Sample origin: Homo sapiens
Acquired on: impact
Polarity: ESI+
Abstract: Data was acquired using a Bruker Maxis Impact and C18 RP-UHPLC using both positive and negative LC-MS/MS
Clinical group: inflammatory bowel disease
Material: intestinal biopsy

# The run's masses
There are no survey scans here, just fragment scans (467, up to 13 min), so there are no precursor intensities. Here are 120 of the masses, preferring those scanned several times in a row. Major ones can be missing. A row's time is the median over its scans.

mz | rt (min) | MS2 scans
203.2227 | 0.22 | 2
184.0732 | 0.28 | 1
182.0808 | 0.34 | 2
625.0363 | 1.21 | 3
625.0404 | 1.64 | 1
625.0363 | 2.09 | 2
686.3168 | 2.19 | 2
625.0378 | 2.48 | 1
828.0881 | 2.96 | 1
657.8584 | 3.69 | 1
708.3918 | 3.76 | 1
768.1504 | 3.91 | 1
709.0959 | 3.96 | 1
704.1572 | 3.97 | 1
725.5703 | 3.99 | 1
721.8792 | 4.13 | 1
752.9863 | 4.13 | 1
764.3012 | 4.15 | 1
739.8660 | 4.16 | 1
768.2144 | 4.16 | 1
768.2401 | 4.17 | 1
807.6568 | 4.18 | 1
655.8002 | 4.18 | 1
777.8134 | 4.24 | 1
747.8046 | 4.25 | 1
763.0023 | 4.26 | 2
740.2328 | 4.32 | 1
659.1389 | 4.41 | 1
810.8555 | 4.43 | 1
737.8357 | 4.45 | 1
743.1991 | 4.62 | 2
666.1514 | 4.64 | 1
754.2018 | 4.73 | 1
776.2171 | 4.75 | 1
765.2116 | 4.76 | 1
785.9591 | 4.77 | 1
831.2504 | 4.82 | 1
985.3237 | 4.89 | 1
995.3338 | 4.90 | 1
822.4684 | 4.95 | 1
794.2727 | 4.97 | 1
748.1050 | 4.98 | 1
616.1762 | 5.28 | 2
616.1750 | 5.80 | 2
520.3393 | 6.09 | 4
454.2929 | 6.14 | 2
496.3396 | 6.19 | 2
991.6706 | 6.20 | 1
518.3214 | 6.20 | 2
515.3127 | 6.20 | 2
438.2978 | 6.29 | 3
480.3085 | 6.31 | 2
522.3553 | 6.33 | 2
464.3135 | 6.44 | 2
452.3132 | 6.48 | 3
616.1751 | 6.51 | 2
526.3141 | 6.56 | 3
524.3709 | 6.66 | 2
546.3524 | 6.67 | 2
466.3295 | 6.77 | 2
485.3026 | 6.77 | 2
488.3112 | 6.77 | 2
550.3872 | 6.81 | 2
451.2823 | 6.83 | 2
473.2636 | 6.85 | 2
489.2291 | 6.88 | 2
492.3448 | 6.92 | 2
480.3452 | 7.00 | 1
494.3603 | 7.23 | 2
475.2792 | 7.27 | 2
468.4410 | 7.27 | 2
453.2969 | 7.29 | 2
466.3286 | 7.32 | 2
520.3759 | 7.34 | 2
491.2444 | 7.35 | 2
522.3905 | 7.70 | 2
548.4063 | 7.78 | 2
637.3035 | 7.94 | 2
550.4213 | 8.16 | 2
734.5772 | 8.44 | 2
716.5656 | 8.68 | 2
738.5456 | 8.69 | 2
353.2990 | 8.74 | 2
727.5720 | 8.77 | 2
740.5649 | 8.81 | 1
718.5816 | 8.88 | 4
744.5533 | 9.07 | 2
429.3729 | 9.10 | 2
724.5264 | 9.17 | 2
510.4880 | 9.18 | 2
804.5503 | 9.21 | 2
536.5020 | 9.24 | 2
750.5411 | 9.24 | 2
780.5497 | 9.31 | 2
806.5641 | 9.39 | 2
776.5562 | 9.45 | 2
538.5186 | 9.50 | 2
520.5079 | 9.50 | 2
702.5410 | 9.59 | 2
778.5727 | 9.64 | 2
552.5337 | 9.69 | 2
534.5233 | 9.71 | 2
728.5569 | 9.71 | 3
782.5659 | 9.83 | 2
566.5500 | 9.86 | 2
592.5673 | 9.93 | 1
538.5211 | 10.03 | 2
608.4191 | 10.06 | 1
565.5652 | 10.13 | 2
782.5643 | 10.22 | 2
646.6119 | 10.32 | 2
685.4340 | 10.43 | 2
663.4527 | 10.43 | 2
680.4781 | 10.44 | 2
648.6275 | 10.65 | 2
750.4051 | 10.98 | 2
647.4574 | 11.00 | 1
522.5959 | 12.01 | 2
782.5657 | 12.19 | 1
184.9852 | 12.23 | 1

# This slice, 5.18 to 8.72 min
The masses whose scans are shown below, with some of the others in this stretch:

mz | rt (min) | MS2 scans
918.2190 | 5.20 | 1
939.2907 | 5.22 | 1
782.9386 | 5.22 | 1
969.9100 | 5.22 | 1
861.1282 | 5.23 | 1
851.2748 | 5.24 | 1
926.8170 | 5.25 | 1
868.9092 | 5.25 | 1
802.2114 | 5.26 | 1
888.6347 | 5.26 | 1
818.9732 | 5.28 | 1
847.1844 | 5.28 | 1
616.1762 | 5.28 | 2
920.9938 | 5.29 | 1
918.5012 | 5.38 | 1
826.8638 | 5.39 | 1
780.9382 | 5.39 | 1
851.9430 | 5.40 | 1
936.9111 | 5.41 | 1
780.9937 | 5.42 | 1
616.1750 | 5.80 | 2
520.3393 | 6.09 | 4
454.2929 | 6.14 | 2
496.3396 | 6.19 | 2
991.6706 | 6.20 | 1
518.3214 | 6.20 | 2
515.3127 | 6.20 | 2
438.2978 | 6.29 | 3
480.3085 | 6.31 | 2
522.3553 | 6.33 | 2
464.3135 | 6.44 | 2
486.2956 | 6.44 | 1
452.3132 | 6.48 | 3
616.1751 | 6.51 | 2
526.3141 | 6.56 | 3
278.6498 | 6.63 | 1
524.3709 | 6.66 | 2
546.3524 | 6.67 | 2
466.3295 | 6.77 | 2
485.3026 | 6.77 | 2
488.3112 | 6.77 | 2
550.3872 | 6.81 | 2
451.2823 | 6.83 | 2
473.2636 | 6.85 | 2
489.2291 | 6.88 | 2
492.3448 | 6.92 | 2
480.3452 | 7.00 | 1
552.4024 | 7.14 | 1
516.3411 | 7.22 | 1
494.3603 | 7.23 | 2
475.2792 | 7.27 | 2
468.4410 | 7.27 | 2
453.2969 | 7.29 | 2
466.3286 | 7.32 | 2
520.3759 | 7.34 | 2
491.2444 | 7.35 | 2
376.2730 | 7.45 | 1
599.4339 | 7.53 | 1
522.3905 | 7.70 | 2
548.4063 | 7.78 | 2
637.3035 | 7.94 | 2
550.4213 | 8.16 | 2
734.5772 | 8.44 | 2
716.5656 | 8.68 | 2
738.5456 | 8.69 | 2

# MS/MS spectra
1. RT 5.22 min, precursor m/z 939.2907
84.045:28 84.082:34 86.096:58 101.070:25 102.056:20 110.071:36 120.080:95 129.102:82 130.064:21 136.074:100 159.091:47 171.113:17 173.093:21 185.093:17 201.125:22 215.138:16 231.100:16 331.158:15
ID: Low-mass fragments fit 130.064 C9H8N+, 102.056 C4H8NO2+, 101.070 C4H9N2O+, 86.096 C5H12N+.

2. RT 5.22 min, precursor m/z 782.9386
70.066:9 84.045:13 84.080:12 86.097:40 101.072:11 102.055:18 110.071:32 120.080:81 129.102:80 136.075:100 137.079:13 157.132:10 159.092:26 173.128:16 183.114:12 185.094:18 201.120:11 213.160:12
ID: Low-mass fragments fit 173.128 C8H17N2O2+, 110.071 C5H8N3+, 102.055 C4H8NO2+, 86.097 C5H12N+, 84.080 C5H10N+, 84.045 C4H6NO+.

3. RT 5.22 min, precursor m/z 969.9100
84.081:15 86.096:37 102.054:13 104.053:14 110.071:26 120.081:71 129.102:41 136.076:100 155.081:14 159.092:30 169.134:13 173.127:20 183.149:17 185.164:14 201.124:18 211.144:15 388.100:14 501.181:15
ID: Low-mass fragments fit 155.081 C7H11N2O2+, 110.071 C5H8N3+, 102.054 C4H8NO2+, 86.096 C5H12N+, 84.081 C5H10N+.

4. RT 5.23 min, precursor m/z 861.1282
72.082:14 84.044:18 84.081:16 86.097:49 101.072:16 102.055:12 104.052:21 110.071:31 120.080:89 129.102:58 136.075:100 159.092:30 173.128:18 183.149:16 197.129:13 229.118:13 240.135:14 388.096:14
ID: Low-mass fragments fit 110.071 C5H8N3+, 102.055 C4H8NO2+, 86.097 C5H12N+, 84.081 C5H10N+, 84.044 C4H6NO+.

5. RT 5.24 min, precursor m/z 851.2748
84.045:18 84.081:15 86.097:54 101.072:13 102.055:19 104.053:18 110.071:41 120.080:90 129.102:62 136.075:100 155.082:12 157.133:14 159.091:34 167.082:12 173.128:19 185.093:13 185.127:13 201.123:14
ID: Low-mass fragments fit 173.128 C8H17N2O2+, 102.055 C4H8NO2+, 86.097 C5H12N+, 84.081 C5H10N+.

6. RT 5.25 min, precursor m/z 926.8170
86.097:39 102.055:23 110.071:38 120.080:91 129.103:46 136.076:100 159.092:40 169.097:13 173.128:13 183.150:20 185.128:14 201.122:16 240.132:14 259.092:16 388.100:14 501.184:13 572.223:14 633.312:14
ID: Tentative composition C59H108NO6+. Much of the strong signal is not assigned to this ion.

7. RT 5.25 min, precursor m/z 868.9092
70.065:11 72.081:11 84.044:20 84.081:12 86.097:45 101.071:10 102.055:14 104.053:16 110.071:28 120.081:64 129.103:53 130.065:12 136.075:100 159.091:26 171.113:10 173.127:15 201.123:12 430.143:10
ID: Low-mass fragments fit 171.113 C8H15N2O2+, 130.065 C9H8N+, 102.055 C4H8NO2+, 101.071 C4H9N2O+, 86.097 C5H12N+, 84.081 C5H10N+, 84.044 C4H6NO+, 72.081 C4H10N+, 70.065 C4H8N+.

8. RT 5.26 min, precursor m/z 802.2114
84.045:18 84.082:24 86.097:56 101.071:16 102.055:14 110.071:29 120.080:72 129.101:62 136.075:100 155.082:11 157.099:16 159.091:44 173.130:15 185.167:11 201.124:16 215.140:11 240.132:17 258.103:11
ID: Low-mass fragments fit 110.071 C5H8N3+, 102.055 C4H8NO2+, 101.071 C4H9N2O+, 86.097 C5H12N+.

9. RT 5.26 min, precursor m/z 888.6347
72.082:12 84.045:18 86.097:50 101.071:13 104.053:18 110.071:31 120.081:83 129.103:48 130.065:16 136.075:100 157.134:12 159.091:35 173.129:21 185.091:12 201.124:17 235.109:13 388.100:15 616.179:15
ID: Low-mass fragments fit 157.134 C8H17N2O+, 130.065 C9H8N+, 110.071 C5H8N3+, 101.071 C4H9N2O+, 86.097 C5H12N+, 84.045 C4H6NO+.

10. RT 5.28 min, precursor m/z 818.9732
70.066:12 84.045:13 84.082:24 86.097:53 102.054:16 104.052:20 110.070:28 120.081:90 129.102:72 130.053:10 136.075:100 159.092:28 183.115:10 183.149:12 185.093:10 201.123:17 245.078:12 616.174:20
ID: Low-mass fragments fit 86.097 C5H12N+, 84.045 C4H6NO+, 70.066 C4H8N+.

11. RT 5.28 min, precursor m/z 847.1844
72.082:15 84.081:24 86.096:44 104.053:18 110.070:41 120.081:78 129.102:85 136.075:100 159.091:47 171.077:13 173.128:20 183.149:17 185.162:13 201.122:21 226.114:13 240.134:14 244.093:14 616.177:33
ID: Low-mass fragments fit 86.096 C5H12N+, 84.081 C5H10N+.

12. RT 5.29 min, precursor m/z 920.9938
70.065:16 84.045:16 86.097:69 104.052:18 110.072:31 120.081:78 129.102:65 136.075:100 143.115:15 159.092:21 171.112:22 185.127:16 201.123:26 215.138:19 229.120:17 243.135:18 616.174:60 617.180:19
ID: Low-mass fragments fit 86.097 C5H12N+, 84.045 C4H6NO+, 70.065 C4H8N+.

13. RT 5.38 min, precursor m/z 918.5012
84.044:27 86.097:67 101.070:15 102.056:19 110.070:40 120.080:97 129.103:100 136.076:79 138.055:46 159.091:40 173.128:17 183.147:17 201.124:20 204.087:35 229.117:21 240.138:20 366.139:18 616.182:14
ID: Low-mass fragments fit 138.055 C7H8NO2+, 101.070 C4H9N2O+, 86.097 C5H12N+, 84.044 C4H6NO+.

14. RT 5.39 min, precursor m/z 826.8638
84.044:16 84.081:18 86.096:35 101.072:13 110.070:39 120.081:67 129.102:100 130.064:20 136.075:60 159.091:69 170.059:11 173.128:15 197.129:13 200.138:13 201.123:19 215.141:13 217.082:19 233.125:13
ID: Low-mass fragments fit 110.070 C5H8N3+, 86.096 C5H12N+, 84.081 C5H10N+, 84.044 C4H6NO+.

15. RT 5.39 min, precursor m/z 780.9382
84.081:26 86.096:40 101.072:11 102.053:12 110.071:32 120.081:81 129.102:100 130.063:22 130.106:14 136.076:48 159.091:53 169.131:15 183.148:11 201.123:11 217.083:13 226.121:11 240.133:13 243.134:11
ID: Low-mass fragments fit 110.071 C5H8N3+, 101.072 C4H9N2O+, 86.096 C5H12N+, 84.081 C5H10N+.

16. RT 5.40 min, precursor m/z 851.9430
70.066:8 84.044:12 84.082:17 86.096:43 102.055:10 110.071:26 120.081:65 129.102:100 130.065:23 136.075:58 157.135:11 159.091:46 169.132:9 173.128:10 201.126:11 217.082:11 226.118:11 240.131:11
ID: Low-mass fragments fit 130.065 C9H8N+, 110.071 C5H8N3+, 102.055 C4H8NO2+, 86.096 C5H12N+, 84.044 C4H6NO+, 70.066 C4H8N+.

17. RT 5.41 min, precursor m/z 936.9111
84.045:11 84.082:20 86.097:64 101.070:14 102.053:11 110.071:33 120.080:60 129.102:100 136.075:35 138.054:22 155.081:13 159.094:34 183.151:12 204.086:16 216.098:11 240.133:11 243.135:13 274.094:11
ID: Low-mass fragments fit 110.071 C5H8N3+, 101.070 C4H9N2O+, 86.097 C5H12N+, 84.045 C4H6NO+.

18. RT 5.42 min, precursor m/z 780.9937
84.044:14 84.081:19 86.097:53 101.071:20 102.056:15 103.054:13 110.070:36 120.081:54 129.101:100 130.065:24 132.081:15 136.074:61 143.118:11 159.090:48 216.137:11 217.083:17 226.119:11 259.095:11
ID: Low-mass fragments fit 143.118 C7H15N2O+, 132.081 C9H10N+, 130.065 C9H8N+, 110.070 C5H8N3+, 103.054 C8H7+, 101.071 C4H9N2O+, 86.097 C5H12N+, 84.081 C5H10N+, 84.044 C4H6NO+.

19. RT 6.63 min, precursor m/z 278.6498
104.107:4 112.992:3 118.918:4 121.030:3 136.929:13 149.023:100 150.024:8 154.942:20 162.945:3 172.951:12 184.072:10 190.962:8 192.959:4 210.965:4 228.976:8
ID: Likely inorganic or metal-containing ion.

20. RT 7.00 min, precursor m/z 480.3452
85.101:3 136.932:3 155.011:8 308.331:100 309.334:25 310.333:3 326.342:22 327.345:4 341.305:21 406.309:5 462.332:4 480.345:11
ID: Likely formula C24H50NO6P ([M+H]+, ion C24H51NO6P+). Class: Glycerophospholipids.
Peak assignments:
  m/z 155.011 C3H8O5P+
  m/z 308.331 C21H42N+
  m/z 326.342 C21H44NO+
  m/z 341.305 C21H41O3+
  m/z 406.309 C21H45NO4P+ loss of C3H6O2
  m/z 480.345 C24H51NO6P+ (precursor)
Chance of each structure:
  CCCCCCCCCCCCCCC=CC(C[N+](C)(C)C)OP(=O)(O)OCC(O)CO as [M+H]+, p=5%
  CCCCCCCCC=CCCCCCCCCCNCCOP(=O)(O)OCC(O)CO as [M+H]+ (in silico), p=5%
  not listed, p=90%

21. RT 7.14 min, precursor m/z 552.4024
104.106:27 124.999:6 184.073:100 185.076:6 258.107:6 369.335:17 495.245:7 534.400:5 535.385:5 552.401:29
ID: [M+H]+ of LPC 20:0, C28H58NO7P (rule-based lipid annotation).
Peak assignments:
  m/z 184.073 C5H15NO4P+
  m/z 369.335 C23H45O3+
  m/z 552.401 C28H59NO7P+ (precursor)

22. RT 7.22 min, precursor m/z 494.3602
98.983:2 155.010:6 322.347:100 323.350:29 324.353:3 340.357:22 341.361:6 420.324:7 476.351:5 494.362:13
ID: C25H52NO6P, seen as [M+H]+: LPE O-20:1.
Peak assignments:
  m/z 155.010 C3H8O5P+
  m/z 322.347 C22H44N+
  m/z 340.357 C22H46NO+
  m/z 420.324 C22H47NO4P+ loss of C3H6O2
  m/z 476.351 C25H51NO5P+ loss of H2O
  m/z 494.362 C25H53NO6P+ (precursor)

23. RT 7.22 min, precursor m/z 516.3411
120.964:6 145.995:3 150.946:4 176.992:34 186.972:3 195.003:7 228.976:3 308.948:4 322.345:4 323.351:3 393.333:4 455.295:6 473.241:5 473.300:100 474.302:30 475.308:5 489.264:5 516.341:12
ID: Elutes with scan 22, and the two masses fit one molecule, C25H52NO6P, as [M+H]+ there and [M+Na]+ here. Lipid LPE O-20:1 (C25H52NO6P, [M+Na]+); chains and positions are not fixed. This ion alone may not settle the call.
Peak assignments:
  m/z 176.992 C3H7NaO5P+
  m/z 195.003 C3H9NaO6P+
  m/z 322.345 C22H44N+
  m/z 393.333 C23H46NaO3+
  m/z 473.300 C23H47NaO6P+ loss of C2H5N
  m/z 516.341 C25H52NNaO6P+ (precursor)

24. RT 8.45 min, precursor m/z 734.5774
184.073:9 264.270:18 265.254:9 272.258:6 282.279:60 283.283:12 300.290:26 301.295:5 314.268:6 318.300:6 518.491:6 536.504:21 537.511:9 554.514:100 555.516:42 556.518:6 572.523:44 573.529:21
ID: Likely formula C40H79NO10 ([M+H]+, ion C40H80NO10+). Class: Sphingolipids.
Peak assignments:
  m/z 264.270 C18H34N+
  m/z 272.258 C16H34NO2+
  m/z 282.279 C18H36NO+
  m/z 300.290 C18H38NO2+
  m/z 314.268 C18H36NO3+
  m/z 318.300 C18H40NO3+
  m/z 536.504 C34H66NO3+
  m/z 554.514 C34H68NO4+
  m/z 572.523 C34H70NO5+

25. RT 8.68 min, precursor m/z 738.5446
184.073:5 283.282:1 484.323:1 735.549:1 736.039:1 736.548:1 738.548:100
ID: ether phosphatidylcholine; PC O-34:5; C42H76NO7P; [M+H]+. Only the total of carbons and double bonds is known.
Peak assignments:
  m/z 184.073 C5H15NO4P+
  m/z 738.548 C42H77NO7P+ (precursor)

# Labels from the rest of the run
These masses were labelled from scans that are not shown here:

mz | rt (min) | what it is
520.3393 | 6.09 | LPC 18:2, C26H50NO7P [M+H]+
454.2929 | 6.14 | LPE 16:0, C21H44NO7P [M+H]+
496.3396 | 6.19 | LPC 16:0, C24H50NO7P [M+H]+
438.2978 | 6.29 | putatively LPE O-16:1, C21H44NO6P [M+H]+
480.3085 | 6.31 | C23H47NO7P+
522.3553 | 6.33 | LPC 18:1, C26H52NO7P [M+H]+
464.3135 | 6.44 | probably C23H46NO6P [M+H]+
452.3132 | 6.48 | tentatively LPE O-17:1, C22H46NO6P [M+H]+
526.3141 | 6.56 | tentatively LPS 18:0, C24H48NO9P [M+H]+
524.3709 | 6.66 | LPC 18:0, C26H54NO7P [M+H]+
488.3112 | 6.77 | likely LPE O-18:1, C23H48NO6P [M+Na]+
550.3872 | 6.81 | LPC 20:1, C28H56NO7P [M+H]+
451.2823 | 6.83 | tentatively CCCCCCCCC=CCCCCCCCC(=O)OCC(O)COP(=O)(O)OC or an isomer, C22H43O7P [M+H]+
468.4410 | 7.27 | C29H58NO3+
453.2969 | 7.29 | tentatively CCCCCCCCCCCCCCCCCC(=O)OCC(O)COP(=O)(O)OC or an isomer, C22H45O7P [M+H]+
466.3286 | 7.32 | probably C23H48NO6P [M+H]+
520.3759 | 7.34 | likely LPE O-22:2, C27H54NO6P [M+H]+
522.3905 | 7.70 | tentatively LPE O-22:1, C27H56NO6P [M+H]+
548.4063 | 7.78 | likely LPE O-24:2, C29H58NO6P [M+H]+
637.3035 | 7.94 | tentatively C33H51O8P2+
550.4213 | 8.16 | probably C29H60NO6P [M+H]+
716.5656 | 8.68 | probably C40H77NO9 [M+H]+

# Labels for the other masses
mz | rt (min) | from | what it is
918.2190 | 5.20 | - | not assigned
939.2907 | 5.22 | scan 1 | not assigned
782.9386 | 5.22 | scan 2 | not assigned
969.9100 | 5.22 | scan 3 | not assigned
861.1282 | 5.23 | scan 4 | not assigned
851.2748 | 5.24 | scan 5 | not assigned
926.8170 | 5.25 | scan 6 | tentatively C59H108NO6+ (the spectrum may be mixed)
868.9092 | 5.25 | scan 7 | not assigned
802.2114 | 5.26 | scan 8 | not assigned
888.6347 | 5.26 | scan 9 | not assigned
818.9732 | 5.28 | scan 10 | not assigned
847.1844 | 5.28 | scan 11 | not assigned
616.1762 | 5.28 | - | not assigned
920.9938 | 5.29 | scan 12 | not assigned
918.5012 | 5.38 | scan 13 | not assigned
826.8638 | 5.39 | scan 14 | not assigned
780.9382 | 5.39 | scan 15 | not assigned
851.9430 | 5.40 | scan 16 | not assigned
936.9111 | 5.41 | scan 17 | not assigned
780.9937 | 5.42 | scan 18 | not assigned
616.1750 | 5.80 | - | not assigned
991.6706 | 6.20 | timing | probably [2M+H]+ of the molecule that gives 496.3396 (LPC 16:0)
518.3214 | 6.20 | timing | probably [M+Na]+ of the molecule that gives 496.3396 (LPC 16:0)
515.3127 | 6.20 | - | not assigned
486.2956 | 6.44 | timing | probably [M+Na]+ of the molecule that gives 464.3135 (C23H46NO6P)
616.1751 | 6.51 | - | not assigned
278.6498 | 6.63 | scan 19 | probably an inorganic or metal-containing ion
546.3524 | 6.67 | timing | probably [M+Na]+ of the molecule that gives 524.3709 (LPC 18:0)
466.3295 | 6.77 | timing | probably [M+H]+ of the molecule that gives 488.3112 (likely LPE O-18:1)
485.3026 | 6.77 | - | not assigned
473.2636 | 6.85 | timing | probably [M+Na]+ of the molecule that gives 451.2823 (tentatively CCCCCCCCC=CCCCCCCCC(=O)OCC(O)COP(=O)(O)OC or an isomer)
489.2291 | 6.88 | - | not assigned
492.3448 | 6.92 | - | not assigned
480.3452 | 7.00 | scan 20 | probably C24H50NO6P [M+H]+
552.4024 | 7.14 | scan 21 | LPC 20:0, C28H58NO7P [M+H]+
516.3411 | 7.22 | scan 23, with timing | probably [M+Na]+ of the molecule that gives 494.3603 (putatively LPE O-20:1)
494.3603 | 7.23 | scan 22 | putatively LPE O-20:1, C25H52NO6P [M+H]+
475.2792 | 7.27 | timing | probably [M+Na]+ of the molecule that gives 453.2969 (tentatively CCCCCCCCCCCCCCCCCC(=O)OCC(O)COP(=O)(O)OC or an isomer)
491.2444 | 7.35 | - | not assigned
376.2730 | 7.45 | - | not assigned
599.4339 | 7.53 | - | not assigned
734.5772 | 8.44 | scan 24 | probably C40H79NO10 [M+H]+
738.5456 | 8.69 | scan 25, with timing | PC O-34:5, C42H76NO7P [M+H]+, though it may just be [M+Na]+ of the molecule that gives 716.5656 (C40H77NO9)

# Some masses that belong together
- At 6.19 min, 3 masses probably come from one molecule, LPC 16:0 (C24H50NO7P): 496.3396 [M+H]+, 518.3214 [M+Na]+ and 991.6706 [2M+H]+.
- At 6.44 min, 2 masses probably come from one molecule, C23H46NO6P: 464.3135 [M+H]+ and 486.2956 [M+Na]+.
- At 6.66 min, 2 masses probably come from one molecule, LPC 18:0 (C26H54NO7P): 524.3709 [M+H]+ and 546.3524 [M+Na]+.
- At 6.77 min, 2 masses probably come from one molecule, likely LPE O-18:1 (C23H48NO6P): 488.3112 [M+Na]+ and 466.3295 [M+H]+.
- At 6.83 min, 2 masses probably come from one molecule, tentatively CCCCCCCCC=CCCCCCCCC(=O)OCC(O)COP(=O)(O)OC or an isomer (C22H43O7P): 451.2823 [M+H]+ and 473.2636 [M+Na]+.
- At 7.23 min, 2 masses probably come from one molecule, putatively LPE O-20:1 (C25H52NO6P): 494.3603 [M+H]+ and 516.3411 [M+Na]+.
- At 7.29 min, 2 masses probably come from one molecule, tentatively CCCCCCCCCCCCCCCCCC(=O)OCC(O)COP(=O)(O)OC or an isomer (C22H45O7P): 453.2969 [M+H]+ and 475.2792 [M+Na]+.